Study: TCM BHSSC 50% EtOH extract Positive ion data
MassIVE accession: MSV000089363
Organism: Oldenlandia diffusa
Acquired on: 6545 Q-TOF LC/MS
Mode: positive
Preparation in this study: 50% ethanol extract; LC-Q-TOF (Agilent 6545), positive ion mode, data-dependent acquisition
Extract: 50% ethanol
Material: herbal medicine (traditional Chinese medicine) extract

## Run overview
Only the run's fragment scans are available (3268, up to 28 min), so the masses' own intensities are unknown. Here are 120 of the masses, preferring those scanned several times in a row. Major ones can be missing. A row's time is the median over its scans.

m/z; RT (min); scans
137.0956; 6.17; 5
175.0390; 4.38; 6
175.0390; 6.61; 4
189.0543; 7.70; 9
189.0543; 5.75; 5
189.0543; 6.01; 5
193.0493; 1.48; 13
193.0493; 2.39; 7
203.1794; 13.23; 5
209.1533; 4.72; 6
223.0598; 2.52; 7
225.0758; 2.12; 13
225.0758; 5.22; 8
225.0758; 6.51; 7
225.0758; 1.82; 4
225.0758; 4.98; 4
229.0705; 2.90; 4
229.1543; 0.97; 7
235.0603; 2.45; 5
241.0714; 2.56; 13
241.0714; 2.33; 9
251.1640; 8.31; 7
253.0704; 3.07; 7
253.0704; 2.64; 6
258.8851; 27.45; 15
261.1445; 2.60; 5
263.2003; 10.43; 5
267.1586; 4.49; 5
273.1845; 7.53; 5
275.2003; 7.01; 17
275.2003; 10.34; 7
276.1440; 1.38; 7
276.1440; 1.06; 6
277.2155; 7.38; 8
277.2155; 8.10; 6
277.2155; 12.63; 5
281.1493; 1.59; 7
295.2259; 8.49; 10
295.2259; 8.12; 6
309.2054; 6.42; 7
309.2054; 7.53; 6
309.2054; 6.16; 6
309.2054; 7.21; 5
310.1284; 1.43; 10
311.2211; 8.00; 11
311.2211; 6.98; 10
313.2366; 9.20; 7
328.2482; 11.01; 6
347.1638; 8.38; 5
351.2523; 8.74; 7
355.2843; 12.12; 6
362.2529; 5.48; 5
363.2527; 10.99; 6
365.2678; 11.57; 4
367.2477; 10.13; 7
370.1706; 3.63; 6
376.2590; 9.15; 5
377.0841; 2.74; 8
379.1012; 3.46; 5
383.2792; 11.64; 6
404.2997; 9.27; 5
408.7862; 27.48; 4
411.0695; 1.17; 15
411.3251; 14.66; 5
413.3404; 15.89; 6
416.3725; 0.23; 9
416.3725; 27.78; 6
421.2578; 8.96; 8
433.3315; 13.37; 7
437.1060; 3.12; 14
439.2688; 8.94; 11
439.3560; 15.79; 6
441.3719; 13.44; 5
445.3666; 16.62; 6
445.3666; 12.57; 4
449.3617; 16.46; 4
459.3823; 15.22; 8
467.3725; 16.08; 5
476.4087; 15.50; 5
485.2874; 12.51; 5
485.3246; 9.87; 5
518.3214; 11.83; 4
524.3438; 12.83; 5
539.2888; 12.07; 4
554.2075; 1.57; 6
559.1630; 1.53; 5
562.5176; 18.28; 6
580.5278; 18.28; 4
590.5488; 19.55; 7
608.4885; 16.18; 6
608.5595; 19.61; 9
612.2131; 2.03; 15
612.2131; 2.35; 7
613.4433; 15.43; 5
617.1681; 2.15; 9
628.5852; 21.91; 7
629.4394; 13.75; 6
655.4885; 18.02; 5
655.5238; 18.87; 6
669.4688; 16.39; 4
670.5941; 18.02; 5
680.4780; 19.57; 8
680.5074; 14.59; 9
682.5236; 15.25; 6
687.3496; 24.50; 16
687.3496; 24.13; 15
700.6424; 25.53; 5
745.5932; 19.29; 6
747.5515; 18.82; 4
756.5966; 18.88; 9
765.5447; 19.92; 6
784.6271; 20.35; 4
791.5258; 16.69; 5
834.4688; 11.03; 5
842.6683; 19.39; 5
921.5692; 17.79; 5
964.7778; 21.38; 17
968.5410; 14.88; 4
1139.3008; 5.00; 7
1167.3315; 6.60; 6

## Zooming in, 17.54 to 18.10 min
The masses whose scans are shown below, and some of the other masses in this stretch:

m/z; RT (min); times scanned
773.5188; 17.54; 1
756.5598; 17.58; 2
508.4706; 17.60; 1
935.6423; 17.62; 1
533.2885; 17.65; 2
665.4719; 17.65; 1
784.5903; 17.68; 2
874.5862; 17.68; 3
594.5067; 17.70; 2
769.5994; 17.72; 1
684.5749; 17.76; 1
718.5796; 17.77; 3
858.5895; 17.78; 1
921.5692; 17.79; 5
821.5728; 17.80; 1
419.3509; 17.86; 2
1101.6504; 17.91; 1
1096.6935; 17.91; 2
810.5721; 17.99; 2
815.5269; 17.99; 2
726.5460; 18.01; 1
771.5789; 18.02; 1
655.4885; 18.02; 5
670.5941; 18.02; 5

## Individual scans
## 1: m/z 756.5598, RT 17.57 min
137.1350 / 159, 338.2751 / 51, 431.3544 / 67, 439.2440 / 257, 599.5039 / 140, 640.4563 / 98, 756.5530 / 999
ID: Best ion formula, uncertain: C40H79NNaO10+. Another ion of the same compound would help confirm this.

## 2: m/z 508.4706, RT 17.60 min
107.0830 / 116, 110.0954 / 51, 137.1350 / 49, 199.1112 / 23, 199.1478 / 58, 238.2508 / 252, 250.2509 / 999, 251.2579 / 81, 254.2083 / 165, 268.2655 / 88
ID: Likely the lipid Cer 32:2;O2 (C32H61NO3, [M+H]+).
Assigned peaks: 110.0954: C7H12N+ | 199.1478: C15H19+ | 238.2508: C16H32N+ | 250.2509: C17H32N+

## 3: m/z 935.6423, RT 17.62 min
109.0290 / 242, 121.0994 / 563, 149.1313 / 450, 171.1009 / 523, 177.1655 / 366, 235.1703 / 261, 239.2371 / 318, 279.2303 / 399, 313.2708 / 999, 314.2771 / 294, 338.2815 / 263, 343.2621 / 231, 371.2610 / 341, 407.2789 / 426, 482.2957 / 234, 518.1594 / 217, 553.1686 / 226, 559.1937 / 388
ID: By mass alone: 171.1009 C9H15O3+, 149.1313 C11H17+.

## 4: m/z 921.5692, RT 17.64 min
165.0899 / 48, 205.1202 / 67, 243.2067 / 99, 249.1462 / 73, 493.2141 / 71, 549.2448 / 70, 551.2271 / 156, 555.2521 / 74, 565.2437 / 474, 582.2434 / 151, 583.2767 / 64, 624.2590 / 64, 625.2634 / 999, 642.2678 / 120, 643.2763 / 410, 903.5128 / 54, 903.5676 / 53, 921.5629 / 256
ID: Best ion formula, uncertain: C55H77N4O8+.
Assigned peaks: 165.0899: C10H13O2+ | 493.2141: C36H29O2+ | 549.2448: C32H37O8+ | 551.2271: C32H31N4O5+ | 582.2434: C33H34N4O6+• | 583.2767: C35H39N2O6+ | 625.2634: C35H37N4O7+ | 921.5629: C55H77N4O8+ precursor

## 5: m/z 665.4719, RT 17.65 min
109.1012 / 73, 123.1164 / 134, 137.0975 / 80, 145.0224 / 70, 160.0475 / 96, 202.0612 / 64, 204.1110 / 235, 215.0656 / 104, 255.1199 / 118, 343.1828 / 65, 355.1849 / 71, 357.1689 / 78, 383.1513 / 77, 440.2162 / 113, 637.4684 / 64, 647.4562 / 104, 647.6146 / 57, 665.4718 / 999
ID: By mass alone: 123.1164 C9H15+, 109.1012 C8H13+.

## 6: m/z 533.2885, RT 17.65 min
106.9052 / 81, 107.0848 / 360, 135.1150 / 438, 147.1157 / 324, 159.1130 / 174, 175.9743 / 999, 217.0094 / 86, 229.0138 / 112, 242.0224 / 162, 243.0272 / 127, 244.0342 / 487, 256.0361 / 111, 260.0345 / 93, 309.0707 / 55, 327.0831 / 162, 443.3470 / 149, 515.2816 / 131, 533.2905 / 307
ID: By mass alone: 147.1157 C11H15+, 107.0848 C8H11+.

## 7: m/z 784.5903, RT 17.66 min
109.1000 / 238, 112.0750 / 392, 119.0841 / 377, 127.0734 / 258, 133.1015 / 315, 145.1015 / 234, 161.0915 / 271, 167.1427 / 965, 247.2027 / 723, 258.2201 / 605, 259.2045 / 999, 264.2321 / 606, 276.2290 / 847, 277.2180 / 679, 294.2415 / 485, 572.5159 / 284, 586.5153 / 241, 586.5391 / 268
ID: By mass alone: 167.1427 C11H19O+, 161.0915 C6H13N2O3+, 112.0750 C6H10NO+, 109.1000 C8H13+.

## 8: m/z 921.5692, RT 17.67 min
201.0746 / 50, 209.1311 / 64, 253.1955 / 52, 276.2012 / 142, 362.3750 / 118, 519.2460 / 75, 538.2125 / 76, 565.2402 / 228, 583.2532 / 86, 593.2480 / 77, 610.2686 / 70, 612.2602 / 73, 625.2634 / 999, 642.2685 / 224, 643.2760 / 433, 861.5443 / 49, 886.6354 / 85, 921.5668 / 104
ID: Best ion formula, uncertain: C55H77N4O8+.
Assigned peaks: 201.0746: C9H13O5+ | 209.1311: C16H17+ | 362.3750: C25H48N+ | 519.2460: C30H35N2O6+ | 565.2402: C33H33N4O5+ | 583.2532: C33H35N4O6+ | 625.2634: C35H37N4O7+ | 921.5668: C55H77N4O8+ precursor

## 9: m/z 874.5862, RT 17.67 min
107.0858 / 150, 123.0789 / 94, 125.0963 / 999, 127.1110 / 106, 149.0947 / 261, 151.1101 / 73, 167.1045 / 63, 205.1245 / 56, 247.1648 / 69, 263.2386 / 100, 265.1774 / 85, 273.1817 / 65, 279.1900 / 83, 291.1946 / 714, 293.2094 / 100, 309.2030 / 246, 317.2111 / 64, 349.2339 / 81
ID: Best ion formula, uncertain: C46H84NO14+.
Assigned peaks: 107.0858: C8H11+ | 123.0789: C8H11O+ | 125.0963: C8H13O+ | 127.1110: C8H15O+ | 149.0947: C10H13O+ | 151.1101: C10H15O+ | 291.1946: C18H27O3+ | 293.2094: C18H29O3+
Possible structures for C46H80O14 [M+NH4]+ (probability): CCCC1(C2OC(C3OC(O)(CO)C(C)CC3C)CC2C)CC(OC2CCC(OC)C(C)O2)C(C2(C)CCC3(CC(OC)C(C)C(C(C)C(OC)C(CC)C(=O)O)O3)O2)O1 13% | other 87%

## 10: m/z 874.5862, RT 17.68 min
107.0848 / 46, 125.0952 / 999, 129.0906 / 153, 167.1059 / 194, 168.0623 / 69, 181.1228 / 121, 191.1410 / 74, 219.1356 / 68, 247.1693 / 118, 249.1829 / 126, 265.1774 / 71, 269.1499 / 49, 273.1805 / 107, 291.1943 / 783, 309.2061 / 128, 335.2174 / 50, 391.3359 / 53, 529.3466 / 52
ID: Ion C46H84NO14+, likely [M+NH4]+ of C46H80O14; structure open.
Assigned peaks: 107.0848: C8H11+ | 125.0952: C8H13O+ | 129.0906: C7H13O2+ | 167.1059: C10H15O2+ | 249.1829: C16H25O2+ | 291.1943: C18H27O3+ | 309.2061: C21H27NO+•
Possible structures for C46H80O14 [M+NH4]+ (probability): CCCC1(C2OC(C3OC(O)(CO)C(C)CC3C)CC2C)CC(OC2CCC(OC)C(C)O2)C(C2(C)CCC3(CC(OC)C(C)C(C(C)C(OC)C(CC)C(=O)O)O3)O2)O1 13% | other 87%

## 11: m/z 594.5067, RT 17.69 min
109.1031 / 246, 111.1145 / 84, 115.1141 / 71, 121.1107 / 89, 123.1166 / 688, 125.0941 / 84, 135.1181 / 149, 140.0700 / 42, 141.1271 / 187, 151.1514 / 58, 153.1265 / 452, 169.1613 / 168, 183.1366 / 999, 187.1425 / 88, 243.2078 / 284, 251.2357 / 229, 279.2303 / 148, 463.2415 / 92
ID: Candidate ion formulas, none certain: C36H68NO5+ 0.61. Top candidate: [M+NH4]+ of C36H64O5. Assuming C36H68NO5+: peaks explained: 279.2303 C18H31O2+, 251.2357 C17H31O+, 183.1366 C11H19O2+, 153.1265 C10H17O+, 141.1271 C9H17O+, 123.1166 C9H15+.

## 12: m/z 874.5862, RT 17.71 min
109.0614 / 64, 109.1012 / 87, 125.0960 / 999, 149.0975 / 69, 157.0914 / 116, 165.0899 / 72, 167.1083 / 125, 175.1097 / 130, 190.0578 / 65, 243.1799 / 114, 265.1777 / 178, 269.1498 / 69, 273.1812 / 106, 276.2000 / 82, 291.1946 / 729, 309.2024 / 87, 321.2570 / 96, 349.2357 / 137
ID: Best ion formula, uncertain: C46H84NO14+. This scan alone may not settle the call.
Assigned peaks: 109.1012: C8H13+ | 125.0960: C8H13O+ | 165.0899: C10H13O2+ | 265.1777: C16H25O3+ | 291.1946: C18H27O3+ | 321.2570: C24H33+ | 349.2357: C21H33O4+

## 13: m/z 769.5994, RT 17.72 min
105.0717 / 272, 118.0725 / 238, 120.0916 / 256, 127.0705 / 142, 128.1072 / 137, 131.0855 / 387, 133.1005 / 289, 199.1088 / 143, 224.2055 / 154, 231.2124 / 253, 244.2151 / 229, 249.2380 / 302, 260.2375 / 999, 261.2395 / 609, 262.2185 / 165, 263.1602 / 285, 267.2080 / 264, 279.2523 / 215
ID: Best ion formula, uncertain: C44H82NO9+. The selected precursor is its M+1 isotope peak.

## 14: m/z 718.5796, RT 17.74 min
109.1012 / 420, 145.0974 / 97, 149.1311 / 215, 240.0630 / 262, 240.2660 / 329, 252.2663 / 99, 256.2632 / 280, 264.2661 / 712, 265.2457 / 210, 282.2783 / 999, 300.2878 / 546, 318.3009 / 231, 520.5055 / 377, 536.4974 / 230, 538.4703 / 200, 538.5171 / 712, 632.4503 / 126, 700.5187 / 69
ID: Ion C40H80NO9+, likely [M+H]+ of C40H79NO9; structure open.
Assigned peaks: 109.1012: C8H13+ | 149.1311: C11H17+ | 256.2632: C16H34NO+ | 282.2783: C18H36NO+ | 300.2878: C18H38NO2+ | 520.5055: C34H66NO2+ | 538.4703: C37H62O2+• | 538.5171: C34H68NO3+

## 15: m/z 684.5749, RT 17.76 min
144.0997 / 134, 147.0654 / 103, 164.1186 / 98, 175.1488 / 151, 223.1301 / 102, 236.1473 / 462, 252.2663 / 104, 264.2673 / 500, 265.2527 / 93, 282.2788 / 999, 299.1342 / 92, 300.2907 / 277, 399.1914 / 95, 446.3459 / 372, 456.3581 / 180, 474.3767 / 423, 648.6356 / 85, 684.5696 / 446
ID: Best ion formula, uncertain: C40H78NO7+.
Assigned peaks: 147.0654: C6H11O4+ | 236.1473: C10H22NO5+ | 264.2673: C18H34N+ | 282.2788: C18H36NO+ | 446.3459: C24H48NO6+ | 474.3767: C26H52NO6+ | 684.5696: C40H78NO7+ precursor

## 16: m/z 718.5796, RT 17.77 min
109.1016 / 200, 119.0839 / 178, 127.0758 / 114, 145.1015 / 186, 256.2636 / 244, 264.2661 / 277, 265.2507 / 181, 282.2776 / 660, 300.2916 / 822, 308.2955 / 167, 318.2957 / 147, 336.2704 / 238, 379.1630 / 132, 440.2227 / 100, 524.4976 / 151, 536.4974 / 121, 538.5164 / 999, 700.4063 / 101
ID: Ion C40H80NO9+, likely [M+H]+ of C40H79NO9; structure open.

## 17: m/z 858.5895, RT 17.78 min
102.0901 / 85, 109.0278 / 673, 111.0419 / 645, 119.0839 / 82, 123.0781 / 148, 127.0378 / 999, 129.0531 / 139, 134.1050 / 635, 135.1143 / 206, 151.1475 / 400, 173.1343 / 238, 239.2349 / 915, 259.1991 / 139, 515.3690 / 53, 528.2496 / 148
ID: By mass alone: 151.1475 C11H19+, 109.0278 C6H5O2+.

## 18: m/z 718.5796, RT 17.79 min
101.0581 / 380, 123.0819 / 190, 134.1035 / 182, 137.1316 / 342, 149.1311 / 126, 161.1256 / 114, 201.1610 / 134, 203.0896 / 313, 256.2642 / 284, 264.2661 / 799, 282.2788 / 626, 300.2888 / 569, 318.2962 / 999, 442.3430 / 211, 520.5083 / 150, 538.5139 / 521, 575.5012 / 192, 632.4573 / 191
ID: The ion is C40H80NO9+.

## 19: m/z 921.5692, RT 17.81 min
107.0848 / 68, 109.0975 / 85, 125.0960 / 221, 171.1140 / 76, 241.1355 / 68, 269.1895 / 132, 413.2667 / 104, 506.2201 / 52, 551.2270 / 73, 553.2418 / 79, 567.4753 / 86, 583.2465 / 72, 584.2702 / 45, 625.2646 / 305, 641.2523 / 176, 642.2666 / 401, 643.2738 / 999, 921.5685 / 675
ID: By mass alone: 125.0960 C8H13O+, 107.0848 C8H11+.

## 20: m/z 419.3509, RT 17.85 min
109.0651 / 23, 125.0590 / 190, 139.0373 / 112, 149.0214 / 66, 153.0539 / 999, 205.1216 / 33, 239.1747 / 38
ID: Best ion formula, uncertain: C27H47O3+.
Assigned peaks: 125.0590: C7H9O2+ | 139.0373: C7H7O3+ | 153.0539: C8H9O3+

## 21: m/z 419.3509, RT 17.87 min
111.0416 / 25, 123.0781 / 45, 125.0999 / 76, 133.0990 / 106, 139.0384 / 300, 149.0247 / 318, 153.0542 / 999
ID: Best ion formula, uncertain: C27H47O3+.
Assigned peaks: 139.0384: C7H7O3+ | 153.0542: C8H9O3+

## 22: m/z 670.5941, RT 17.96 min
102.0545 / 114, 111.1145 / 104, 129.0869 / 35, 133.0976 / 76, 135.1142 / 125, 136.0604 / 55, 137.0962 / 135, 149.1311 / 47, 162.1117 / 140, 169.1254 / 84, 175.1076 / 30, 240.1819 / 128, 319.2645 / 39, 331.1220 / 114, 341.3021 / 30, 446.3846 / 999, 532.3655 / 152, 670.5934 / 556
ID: By mass alone: 162.1117 C7H16NO3+, 102.0545 C4H8NO2+.

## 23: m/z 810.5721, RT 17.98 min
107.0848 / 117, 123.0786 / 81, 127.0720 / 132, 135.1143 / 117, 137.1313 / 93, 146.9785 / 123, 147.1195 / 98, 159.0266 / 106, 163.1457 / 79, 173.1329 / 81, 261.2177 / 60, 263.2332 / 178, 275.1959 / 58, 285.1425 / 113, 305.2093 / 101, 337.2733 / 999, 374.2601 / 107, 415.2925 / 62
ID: By mass alone: 137.1313 C10H17+, 107.0848 C8H11+.

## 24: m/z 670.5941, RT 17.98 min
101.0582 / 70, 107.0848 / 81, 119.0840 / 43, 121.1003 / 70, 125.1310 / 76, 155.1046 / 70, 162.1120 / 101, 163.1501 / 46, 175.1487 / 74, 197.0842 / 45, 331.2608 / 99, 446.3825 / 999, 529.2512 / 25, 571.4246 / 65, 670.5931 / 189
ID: Candidate ion formulas, none certain: C40H80NO6+ 0.38. By mass alone: 162.1120 C7H16NO3+, 107.0848 C8H11+.

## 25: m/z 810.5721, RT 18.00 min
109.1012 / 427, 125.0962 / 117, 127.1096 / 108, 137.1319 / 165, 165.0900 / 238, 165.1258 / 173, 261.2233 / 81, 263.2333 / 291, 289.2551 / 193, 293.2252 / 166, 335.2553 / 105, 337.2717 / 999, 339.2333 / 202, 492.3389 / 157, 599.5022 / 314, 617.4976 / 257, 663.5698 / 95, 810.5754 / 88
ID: By mass alone: 137.1319 C10H17+, 109.1012 C8H13+.

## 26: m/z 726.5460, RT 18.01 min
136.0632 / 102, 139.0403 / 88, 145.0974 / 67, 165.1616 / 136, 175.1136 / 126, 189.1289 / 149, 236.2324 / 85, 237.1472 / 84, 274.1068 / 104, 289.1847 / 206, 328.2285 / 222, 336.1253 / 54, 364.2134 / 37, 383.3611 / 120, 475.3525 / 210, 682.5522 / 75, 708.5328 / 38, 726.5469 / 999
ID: The ion is C39H77NNaO9+. Another ion of the same compound would help confirm this.

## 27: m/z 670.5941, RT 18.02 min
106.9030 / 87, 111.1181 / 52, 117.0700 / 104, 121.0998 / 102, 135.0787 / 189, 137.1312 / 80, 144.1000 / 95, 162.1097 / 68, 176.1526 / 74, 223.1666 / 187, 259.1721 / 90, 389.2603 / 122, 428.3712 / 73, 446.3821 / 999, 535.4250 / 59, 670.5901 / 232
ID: Candidate ion formulas, none certain: C40H80NO6+ 0.14. By mass alone: 137.1312 C10H17+.

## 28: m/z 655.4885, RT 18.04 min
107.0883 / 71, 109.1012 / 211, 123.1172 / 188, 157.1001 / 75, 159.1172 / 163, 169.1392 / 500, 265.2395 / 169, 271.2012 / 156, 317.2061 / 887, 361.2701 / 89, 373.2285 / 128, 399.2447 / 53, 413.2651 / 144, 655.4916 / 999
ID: By mass alone: 157.1001 C12H13+, 109.1012 C8H13+.

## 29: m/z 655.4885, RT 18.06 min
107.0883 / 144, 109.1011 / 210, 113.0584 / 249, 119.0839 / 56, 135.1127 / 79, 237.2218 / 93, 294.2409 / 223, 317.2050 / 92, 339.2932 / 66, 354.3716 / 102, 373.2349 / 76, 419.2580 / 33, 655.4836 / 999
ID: By mass alone: 135.1127 C5H15N2O2+, 109.1011 C8H13+.

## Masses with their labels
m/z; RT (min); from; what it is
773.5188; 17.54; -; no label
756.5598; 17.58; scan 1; tentatively C40H79NNaO10+
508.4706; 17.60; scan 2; likely Cer 32:2;O2, C32H61NO3 [M+H]+
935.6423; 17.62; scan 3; no label
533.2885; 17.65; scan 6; no label
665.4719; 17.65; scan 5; no label
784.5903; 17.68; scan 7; no label
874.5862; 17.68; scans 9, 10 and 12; probably C46H80O14 [M+NH4]+
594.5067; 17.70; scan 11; no label
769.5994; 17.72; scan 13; perhaps an isotope peak of C44H82NO9+
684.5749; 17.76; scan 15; tentatively C40H78NO7+
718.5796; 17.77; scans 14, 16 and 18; probably C40H79NO9 [M+H]+
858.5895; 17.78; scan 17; no label
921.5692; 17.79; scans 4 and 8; tentatively C55H77N4O8+
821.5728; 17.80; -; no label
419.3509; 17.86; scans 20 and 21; tentatively C27H47O3+
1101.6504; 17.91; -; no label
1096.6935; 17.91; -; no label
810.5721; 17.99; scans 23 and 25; no label
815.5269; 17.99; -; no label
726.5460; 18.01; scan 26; probably C39H77NNaO9+
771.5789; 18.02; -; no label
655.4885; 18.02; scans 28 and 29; no label
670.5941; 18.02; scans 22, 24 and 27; no label